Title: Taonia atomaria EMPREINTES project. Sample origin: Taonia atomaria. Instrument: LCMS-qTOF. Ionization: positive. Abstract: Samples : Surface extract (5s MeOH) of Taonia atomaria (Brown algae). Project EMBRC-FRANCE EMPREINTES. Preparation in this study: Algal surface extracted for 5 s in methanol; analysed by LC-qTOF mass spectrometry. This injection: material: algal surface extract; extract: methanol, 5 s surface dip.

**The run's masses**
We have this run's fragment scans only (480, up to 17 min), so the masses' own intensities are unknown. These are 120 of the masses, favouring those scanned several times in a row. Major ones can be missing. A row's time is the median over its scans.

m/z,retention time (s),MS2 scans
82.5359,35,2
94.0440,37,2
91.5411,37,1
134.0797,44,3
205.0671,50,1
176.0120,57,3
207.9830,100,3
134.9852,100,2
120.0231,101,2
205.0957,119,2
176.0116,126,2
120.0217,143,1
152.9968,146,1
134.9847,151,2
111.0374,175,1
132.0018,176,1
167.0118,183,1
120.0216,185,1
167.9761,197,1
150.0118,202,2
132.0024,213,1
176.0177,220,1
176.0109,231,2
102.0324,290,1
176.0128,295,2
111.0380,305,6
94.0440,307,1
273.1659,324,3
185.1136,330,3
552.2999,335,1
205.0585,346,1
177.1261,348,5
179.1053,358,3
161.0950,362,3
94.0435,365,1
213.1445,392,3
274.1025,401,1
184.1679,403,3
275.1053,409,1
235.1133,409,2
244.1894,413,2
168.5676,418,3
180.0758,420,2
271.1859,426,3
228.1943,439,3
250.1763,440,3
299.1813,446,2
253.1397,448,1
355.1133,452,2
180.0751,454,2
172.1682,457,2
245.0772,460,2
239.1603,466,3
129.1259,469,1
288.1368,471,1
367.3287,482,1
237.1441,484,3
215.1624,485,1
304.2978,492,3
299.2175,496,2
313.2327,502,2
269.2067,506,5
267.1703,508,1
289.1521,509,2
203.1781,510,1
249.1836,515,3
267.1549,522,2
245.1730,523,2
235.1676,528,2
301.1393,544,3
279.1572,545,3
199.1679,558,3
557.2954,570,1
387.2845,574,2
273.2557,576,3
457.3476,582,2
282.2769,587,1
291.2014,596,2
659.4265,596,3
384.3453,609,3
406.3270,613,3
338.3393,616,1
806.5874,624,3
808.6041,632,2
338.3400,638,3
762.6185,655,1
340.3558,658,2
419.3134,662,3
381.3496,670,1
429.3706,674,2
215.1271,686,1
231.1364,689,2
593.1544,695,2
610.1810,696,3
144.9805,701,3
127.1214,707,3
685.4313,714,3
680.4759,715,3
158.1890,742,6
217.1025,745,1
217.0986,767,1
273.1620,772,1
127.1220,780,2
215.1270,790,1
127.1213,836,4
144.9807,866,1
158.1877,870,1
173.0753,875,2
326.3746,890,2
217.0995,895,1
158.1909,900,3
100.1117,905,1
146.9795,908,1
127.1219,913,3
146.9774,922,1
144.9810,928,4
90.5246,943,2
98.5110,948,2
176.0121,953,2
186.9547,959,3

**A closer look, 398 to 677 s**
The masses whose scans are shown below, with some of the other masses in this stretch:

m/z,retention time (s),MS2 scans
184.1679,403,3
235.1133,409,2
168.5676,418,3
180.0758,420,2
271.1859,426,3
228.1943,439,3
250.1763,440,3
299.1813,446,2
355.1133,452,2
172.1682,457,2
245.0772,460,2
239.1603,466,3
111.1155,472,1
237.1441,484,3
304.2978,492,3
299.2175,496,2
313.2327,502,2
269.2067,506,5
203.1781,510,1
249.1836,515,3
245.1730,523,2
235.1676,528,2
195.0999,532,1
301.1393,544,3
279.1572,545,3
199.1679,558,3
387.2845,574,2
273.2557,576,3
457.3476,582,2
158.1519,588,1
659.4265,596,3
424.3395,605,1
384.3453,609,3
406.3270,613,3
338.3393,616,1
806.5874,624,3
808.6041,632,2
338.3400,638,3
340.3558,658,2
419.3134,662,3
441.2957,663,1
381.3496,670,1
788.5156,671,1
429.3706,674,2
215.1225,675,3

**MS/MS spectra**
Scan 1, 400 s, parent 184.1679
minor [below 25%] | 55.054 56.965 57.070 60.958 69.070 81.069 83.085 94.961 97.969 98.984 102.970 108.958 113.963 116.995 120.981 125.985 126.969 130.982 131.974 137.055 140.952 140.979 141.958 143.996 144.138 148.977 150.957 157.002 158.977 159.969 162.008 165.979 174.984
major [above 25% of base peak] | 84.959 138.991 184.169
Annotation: Ion formula probably C11H22NO+. Some main peaks are unassigned, so the spectrum may be mixed.

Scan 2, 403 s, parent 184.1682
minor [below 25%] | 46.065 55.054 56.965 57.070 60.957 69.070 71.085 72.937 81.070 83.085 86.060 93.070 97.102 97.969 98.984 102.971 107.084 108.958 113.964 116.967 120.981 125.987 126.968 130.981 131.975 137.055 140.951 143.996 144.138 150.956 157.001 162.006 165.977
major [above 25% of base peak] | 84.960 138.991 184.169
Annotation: Ion formula probably C11H22NO+.

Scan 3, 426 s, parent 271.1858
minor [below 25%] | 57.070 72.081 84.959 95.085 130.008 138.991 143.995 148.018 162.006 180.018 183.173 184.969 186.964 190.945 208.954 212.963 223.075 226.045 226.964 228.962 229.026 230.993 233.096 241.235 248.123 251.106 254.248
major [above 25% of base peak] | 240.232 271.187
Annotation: Low-mass fragments fit 72.081 C4H10N+, 57.070 C4H9+.

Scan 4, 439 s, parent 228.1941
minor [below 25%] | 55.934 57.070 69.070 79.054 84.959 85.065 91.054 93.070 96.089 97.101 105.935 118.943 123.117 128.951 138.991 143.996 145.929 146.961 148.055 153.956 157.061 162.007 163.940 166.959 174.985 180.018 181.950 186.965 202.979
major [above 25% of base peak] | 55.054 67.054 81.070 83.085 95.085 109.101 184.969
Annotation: The ion is C13H26NO2+. Confidence 0.99.
Annotated peaks:
  123.117 = C9H15+ loss of C4H11NO2
  109.101 = C8H13+ loss of C5H13NO2
  97.101 = C7H13+ loss of C6H13NO2
  95.085 = C7H11+ loss of C6H15NO2
  93.070 = C7H9+
  91.054 = C7H7+
  85.065 = C5H9O+ loss of C8H17NO
  83.085 = C6H11+ loss of C7H15NO2
  81.070 = C6H9+ loss of C7H17NO2
  79.054 = C6H7+
  69.070 = C5H9+ loss of C8H17NO2
  67.054 = C5H7+ loss of C8H19NO2
  57.070 = C4H9+ loss of C9H17NO2
  55.054 = C4H7+ loss of C9H19NO2

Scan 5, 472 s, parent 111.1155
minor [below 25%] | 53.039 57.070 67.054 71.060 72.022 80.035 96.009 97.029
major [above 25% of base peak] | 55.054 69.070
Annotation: The ion is C8H15+. Confidence 1.00.
Annotated peaks:
  69.070 = C5H9+ loss of C3H6
  67.054 = C5H7+ loss of C3H8
  57.070 = C4H9+ loss of C4H6
  55.054 = C4H7+ loss of C4H8
  53.039 = C4H5+ loss of C4H10

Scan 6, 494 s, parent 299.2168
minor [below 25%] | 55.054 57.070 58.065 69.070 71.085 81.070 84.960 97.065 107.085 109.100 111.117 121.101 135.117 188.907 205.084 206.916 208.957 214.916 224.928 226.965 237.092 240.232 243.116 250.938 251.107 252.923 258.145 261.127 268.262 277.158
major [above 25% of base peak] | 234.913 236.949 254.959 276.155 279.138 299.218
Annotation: Low-mass fragments fit 135.117 C10H15+, 121.101 C9H13+, 111.117 C8H15+, 107.085 C8H11+, 81.070 C6H9+, 71.085 C5H11+, 69.070 C5H9+, 58.065 C3H8N+, 57.070 C4H9+, 55.054 C4H7+.

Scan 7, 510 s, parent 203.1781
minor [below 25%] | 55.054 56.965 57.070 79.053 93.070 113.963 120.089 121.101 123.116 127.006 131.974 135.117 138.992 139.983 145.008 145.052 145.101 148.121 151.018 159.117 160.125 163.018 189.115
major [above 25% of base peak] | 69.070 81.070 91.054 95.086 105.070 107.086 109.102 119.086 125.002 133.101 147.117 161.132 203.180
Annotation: The ion is C15H23+. Confidence 1.00.
Annotated peaks:
  203.180 = C15H23+ (precursor)
  161.132 = C12H17+ loss of C3H6
  159.117 = C12H15+ loss of C3H8
  147.117 = C11H15+ loss of C4H8
  145.101 = C11H13+ loss of C4H10
  135.117 = C10H15+ loss of C5H8
  133.101 = C10H13+ loss of C5H10
  123.116 = C9H15+ loss of C6H8
  121.101 = C9H13+ loss of C6H10
  119.086 = C9H11+ loss of C6H12
  109.102 = C8H13+ loss of C7H10
  107.086 = C8H11+ loss of C7H12
  105.070 = C8H9+ loss of C7H14
  95.086 = C7H11+ loss of C8H12
  93.070 = C7H9+ loss of C8H14
  91.054 = C7H7+ loss of C8H16
  81.070 = C6H9+ loss of C9H14
  79.053 = C6H7+ loss of C9H16
  69.070 = C5H9+ loss of C10H14
  57.070 = C4H9+ loss of C11H14
  55.054 = C4H7+ loss of C11H16

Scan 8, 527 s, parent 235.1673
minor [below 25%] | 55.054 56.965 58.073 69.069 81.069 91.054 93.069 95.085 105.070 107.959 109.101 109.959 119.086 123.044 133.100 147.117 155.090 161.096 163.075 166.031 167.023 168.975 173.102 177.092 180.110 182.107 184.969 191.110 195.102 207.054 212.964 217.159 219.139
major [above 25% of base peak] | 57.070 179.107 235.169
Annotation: C15H23O2+; most likely C15H22O2 as [M+H]+. No structure assigned. Confidence 0.98.
Annotated peaks:
  235.169 = C15H23O2+ (precursor)
  219.139 = C14H19O2+ loss of CH4
  217.159 = C15H21O+ loss of H2O
  179.107 = C11H15O2+ loss of C4H8
  177.092 = C11H13O2+ loss of C4H10
  163.075 = C10H11O2+ loss of C5H12
  161.096 = C11H13O+ loss of C4H10O
  147.117 = C11H15+ loss of C4H8O2
  133.100 = C10H13+ loss of C5H10O2
  123.044 = C7H7O2+ loss of C8H16
  119.086 = C9H11+ loss of C6H12O2
  109.101 = C8H13+ loss of C7H10O2
  91.054 = C7H7+ loss of C8H16O2
  81.069 = C6H9+ loss of C9H14O2
  69.069 = C5H9+ loss of C10H14O2
  57.070 = C4H9+ loss of C11H14O2
  55.054 = C4H7+ loss of C11H16O2
Structure candidates for C15H22O2 [M+H]+, most likely first:
  3,5-Ditert-butyl-4-hydroxybenzaldehyde, CC(C)(C)c1cc(C=O)cc(C(C)(C)C)c1O: 0.22
  3,5-Di-tert-butylbenzoic acid, CC(C)(C)c1cc(C(=O)O)cc(C(C)(C)C)c1: 0.21
  3,5-Di-tert-butylsalicylaldehyde, CC(C)(C)c1cc(C=O)c(O)c(C(C)(C)C)c1: 0.14
  other: 0.43

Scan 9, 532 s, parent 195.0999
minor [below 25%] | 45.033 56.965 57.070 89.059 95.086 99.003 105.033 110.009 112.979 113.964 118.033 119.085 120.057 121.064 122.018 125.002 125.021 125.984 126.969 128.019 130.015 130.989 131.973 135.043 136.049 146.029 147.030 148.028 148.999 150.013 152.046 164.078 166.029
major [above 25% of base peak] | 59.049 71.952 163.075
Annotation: C11H15O3+; most likely C11H14O3 as [M+H]+. No structure assigned. Confidence 0.93.
Annotated peaks:
  163.075 = C10H11O2+ loss of CH4O
  135.043 = C8H7O2+ loss of C3H8O
  121.064 = C8H9O+ loss of C3H6O2
  105.033 = C7H5O+ loss of C4H10O2
  95.086 = C7H11+ loss of C4H4O3
  59.049 = C3H7O+ loss of C8H8O2
  57.070 = C4H9+ loss of C7H6O3
  45.033 = C2H5O+ loss of C9H10O2

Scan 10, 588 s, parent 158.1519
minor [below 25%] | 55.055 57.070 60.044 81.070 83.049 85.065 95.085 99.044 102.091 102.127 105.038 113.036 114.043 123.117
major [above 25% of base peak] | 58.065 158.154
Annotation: Formula only (level 4): C9H19NO, [M+H]+.
Annotated peaks:
  158.154 = C9H20NO+ (precursor)
  123.117 = C9H15+ loss of H2O + NH3
  102.127 = C6H16N+ loss of C3H4O
  102.091 = C5H12NO+ loss of C4H8
  85.065 = C5H9O+ loss of C4H11N
  83.049 = C5H7O+
  81.070 = C6H9+
  60.044 = C2H6NO+ loss of C7H14
  58.065 = C3H8N+ loss of C6H12O
  57.070 = C4H9+ loss of C5H11NO
  55.055 = C4H7+ loss of C5H13NO

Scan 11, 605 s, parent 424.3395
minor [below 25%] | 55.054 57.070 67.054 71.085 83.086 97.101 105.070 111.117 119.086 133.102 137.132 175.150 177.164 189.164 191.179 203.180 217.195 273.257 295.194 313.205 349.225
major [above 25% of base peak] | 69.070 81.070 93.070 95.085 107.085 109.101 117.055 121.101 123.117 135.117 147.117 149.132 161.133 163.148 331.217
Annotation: C25H46NO4+; most likely C25H42O4 as [M+NH4]+. No structure assigned. Confidence 0.95.
Annotated peaks:
  273.257 = C20H33+ loss of C5H13NO4
  217.195 = C16H25+
  203.180 = C15H23+
  191.179 = C14H23+
  189.164 = C14H21+
  177.164 = C13H21+
  175.150 = C13H19+
  163.148 = C12H19+
  161.133 = C12H17+
  149.132 = C11H17+
  147.117 = C11H15+
  137.132 = C10H17+
  135.117 = C10H15+
  133.102 = C10H13+
  123.117 = C9H15+
  121.101 = C9H13+
  119.086 = C9H11+
  117.055 = C5H9O3+
  111.117 = C8H15+
  109.101 = C8H13+
  107.085 = C8H11+
  105.070 = C8H9+
  97.101 = C7H13+
  95.085 = C7H11+
  93.070 = C7H9+
  83.086 = C6H11+
  81.070 = C6H9+
  71.085 = C5H11+
  69.070 = C5H9+
  67.054 = C5H7+
  57.070 = C4H9+
  55.054 = C4H7+

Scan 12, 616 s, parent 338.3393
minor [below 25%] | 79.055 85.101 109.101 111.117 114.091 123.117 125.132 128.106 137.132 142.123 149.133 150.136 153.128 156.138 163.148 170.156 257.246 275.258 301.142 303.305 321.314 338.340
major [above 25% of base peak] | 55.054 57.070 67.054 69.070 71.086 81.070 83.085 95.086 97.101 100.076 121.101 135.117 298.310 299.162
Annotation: C22H43NO, [M+H]+: FA 22:1 amide or an isomer (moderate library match). The chain is known only by its carbons and double bonds.
Annotated peaks:
  338.340 = C22H44NO+ (precursor)
  321.314 = C22H41O+ loss of NH3
  303.305 = C22H39+ loss of H2O + NH3
  163.148 = C12H19+
  156.138 = C9H18NO+ loss of C13H26
  149.133 = C11H17+
  142.123 = C8H16NO+ loss of C14H28
  137.132 = C10H17+
  135.117 = C10H15+
  128.106 = C7H14NO+
  125.132 = C9H17+
  123.117 = C9H15+
  121.101 = C9H13+
  114.091 = C6H12NO+
  111.117 = C8H15+
  109.101 = C8H13+
  100.076 = C5H10NO+
  97.101 = C7H13+
  95.086 = C7H11+
  85.101 = C6H13+
  83.085 = C6H11+
  81.070 = C6H9+
  79.055 = C6H7+
  71.086 = C5H11+
  69.070 = C5H9+
  67.054 = C5H7+
  57.070 = C4H9+
  55.054 = C4H7+

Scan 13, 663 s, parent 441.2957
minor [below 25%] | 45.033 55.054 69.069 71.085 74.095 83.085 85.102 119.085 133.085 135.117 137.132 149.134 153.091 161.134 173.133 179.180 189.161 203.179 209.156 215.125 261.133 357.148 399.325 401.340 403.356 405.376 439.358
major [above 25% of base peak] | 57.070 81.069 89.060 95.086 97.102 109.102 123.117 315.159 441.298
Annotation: Tentatively Diisononyl phthalate, CC(C)CCCCCCOC(=O)c1ccccc1C(=O)OCCCCCCC(C)C or a related isomer (C26H42O4, [M+Na]+). Confidence 0.52. Likely class: Benzene and substituted derivatives. This ion alone may not settle the call.
Annotated peaks:
  441.298 = C26H42NaO4+ (precursor)
  315.159 = C17H24NaO4+ loss of C9H18
  215.125 = C9H20NaO4+
  203.179 = C15H23+
  179.180 = C13H23+
  173.133 = C13H17+
  153.091 = C9H13O2+
  149.134 = C11H17+
  137.132 = C10H17+
  135.117 = C10H15+
  123.117 = C9H15+
  119.085 = C9H11+
  109.102 = C8H13+
  97.102 = C7H13+
  95.086 = C7H11+
  85.102 = C6H13+
  83.085 = C6H11+
  81.069 = C6H9+
  71.085 = C5H11+
  69.069 = C5H9+
  57.070 = C4H9+
  55.054 = C4H7+
  45.033 = C2H5O+

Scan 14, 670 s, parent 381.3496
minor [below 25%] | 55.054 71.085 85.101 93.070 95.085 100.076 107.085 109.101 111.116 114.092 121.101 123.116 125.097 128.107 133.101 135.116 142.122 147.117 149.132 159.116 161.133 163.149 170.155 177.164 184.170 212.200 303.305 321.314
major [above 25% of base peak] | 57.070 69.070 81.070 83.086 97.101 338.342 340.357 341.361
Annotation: Mass differences fit C6H6 to 303.305. Low-mass fragments fit 170.155 C10H20NO+, 163.149 C12H19+, 161.133 C12H17+, 149.132 C11H17+, 147.117 C11H15+, 133.101 C10H13+, 121.101 C9H13+, 114.092 C6H12NO+, 111.116 C8H15+, 109.101 C8H13+, 107.085 C8H11+, 97.101 C7H13+, 95.085 C7H11+, 93.070 C7H9+, 85.101 C6H13+, 83.086 C6H11+, 81.070 C6H9+, 71.085 C5H11+, 69.070 C5H9+, 57.070 C4H9+, 55.054 C4H7+.

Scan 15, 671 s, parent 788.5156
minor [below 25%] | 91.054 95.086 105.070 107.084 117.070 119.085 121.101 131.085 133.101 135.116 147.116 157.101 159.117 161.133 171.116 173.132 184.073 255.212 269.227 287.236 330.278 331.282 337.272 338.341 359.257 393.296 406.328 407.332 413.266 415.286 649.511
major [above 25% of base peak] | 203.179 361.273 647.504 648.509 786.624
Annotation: The ion is C45H75NO8P+. Confidence 1.00.
Annotated peaks:
  647.504 = C43H67O4+ loss of C2H8NO4P
  415.286 = C26H39O4+
  407.332 = C29H43O+
  361.273 = C23H37O3+
  359.257 = C23H35O3+
  337.272 = C21H37O3+
  330.278 = C22H36NO+
  287.236 = C20H31O+
  269.227 = C20H29+
  203.179 = C15H23+
  184.073 = C5H15NO4P+
  173.132 = C13H17+
  171.116 = C13H15+
  157.101 = C12H13+
  147.116 = C11H15+
  135.116 = C10H15+
  133.101 = C10H13+
  131.085 = C10H11+
  121.101 = C9H13+
  119.085 = C9H11+
  117.070 = C9H9+
  107.084 = C8H11+
  105.070 = C8H9+
  95.086 = C7H11+
  91.054 = C7H7+

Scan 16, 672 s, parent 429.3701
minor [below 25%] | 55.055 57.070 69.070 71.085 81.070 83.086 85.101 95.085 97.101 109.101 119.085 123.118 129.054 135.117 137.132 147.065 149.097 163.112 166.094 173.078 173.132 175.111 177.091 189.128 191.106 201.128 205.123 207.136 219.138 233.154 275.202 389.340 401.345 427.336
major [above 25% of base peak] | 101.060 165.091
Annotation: The ion is C29H49O2+. Confidence 0.99. Likely class: Prenol lipids.
Annotated peaks:
  389.340 = C26H45O2+ loss of C3H4
  275.202 = C18H27O2+ loss of C11H22
  233.154 = C15H21O2+ loss of C14H28
  219.138 = C14H19O2+
  205.123 = C13H17O2+
  201.128 = C14H17O+
  191.106 = C12H15O2+
  189.128 = C13H17O+
  177.091 = C11H13O2+
  175.111 = C12H15O+
  173.132 = C13H17+
  165.091 = C10H13O2+
  163.112 = C11H15O+
  149.097 = C10H13O+
  137.132 = C10H17+
  135.117 = C10H15+
  119.085 = C9H11+
  109.101 = C8H13+
  101.060 = C5H9O2+
  97.101 = C7H13+
  95.085 = C7H11+
  85.101 = C6H13+
  83.086 = C6H11+
  81.070 = C6H9+
  71.085 = C5H11+
  69.070 = C5H9+
  57.070 = C4H9+
  55.055 = C4H7+
Structure candidates, most likely first:
  Cc1c(C)c2c(c(C)c1O)C=CC(C)(CCCC(C)CCCC(C)CCCC(C)C)O2 as [M+H]+: 0.12
  Tocopherylquinone, CC1=C(C)C(=O)C(CCC(C)(O)CCCC(C)CCCC(C)CCCC(C)C)=C(C)C1=O as [M+H-H2O]+: 0.09
  Cc1c(C)c2c(c(C)c1O)CCC(C)(CCCC(C)CCCC(C)CCCC(C)(C)O)O2 as [M+H-H2O]+: 0.04
  13-hydroxy-alpha-tocopherol, Cc1c(C)c2c(c(C)c1O)CCC(C)(CCCC(C)CCCC(C)CCCC(C)CO)O2 as [M+H-H2O]+: 0.03
  other: 0.72

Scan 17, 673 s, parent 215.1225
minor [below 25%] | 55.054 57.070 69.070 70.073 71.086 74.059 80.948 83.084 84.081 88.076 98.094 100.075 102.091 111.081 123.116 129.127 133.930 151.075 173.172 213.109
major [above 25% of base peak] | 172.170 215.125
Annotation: Low-mass fragments fit 88.076 C4H10NO+, 74.059 C3H8NO+, 69.070 C5H9+, 57.070 C4H9+, 55.054 C4H7+.

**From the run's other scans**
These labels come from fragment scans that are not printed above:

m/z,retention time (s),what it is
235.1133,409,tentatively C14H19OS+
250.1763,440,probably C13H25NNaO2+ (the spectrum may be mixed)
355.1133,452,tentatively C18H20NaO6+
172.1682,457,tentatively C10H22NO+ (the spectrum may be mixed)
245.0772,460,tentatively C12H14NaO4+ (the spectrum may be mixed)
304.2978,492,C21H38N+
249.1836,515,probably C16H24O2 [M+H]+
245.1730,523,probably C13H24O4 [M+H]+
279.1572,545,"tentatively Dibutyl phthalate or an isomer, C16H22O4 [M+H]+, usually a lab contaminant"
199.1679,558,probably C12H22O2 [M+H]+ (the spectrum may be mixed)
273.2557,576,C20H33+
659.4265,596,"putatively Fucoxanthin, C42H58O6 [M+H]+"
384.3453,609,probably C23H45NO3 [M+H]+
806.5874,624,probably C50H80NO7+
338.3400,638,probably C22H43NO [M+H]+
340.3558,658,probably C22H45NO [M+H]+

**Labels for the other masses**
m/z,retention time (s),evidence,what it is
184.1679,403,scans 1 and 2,tentatively C11H22NO+ (the spectrum may be mixed)
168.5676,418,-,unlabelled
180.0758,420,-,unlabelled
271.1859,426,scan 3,unlabelled
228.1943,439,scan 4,C13H26NO2+
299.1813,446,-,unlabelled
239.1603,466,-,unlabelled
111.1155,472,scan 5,C8H15+
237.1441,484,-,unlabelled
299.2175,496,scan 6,unlabelled
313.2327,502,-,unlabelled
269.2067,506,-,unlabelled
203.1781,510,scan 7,C15H23+
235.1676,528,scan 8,probably C15H22O2 [M+H]+
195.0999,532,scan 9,probably C11H14O3 [M+H]+
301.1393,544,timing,"probably [M+Na]+ of the molecule that gives 279.1572 (tentatively Dibutyl phthalate or an isomer), usually a lab contaminant"
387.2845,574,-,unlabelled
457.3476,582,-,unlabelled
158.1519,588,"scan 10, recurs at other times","probably C9H19NO [M+H]+ (perhaps background, or a peak's tail)"
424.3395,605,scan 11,probably C25H42O4 [M+NH4]+
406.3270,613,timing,probably [M+Na]+ of the molecule that gives 384.3453 (C23H45NO3)
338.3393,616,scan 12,"tentatively FA 22:1 amide or an isomer, C22H43NO [M+H]+, usually a lab contaminant"
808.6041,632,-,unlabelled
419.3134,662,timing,"probably [M+H]+ of the molecule that gives 441.2957 (tentatively Diisononyl phthalate or an isomer), usually a lab contaminant"
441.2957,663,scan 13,"tentatively Diisononyl phthalate or an isomer, C26H42O4 [M+Na]+, usually a lab contaminant"
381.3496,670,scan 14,unlabelled
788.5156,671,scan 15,C45H75NO8P+
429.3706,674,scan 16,C29H49O2+
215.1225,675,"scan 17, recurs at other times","unlabelled (perhaps background, or a peak's tail)"

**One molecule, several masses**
- At 545 s, 2 masses probably come from one molecule, tentatively Dibutyl phthalate or an isomer (C16H22O4), usually a lab contaminant: 279.1572 [M+H]+ and 301.1393 [M+Na]+.
- At 609 s, 2 masses probably come from one molecule, C23H45NO3: 384.3453 [M+H]+ and 406.3270 [M+Na]+.
- At 663 s, 2 masses probably come from one molecule, tentatively Diisononyl phthalate or an isomer (C26H42O4), usually a lab contaminant: 441.2957 [M+Na]+ and 419.3134 [M+H]+.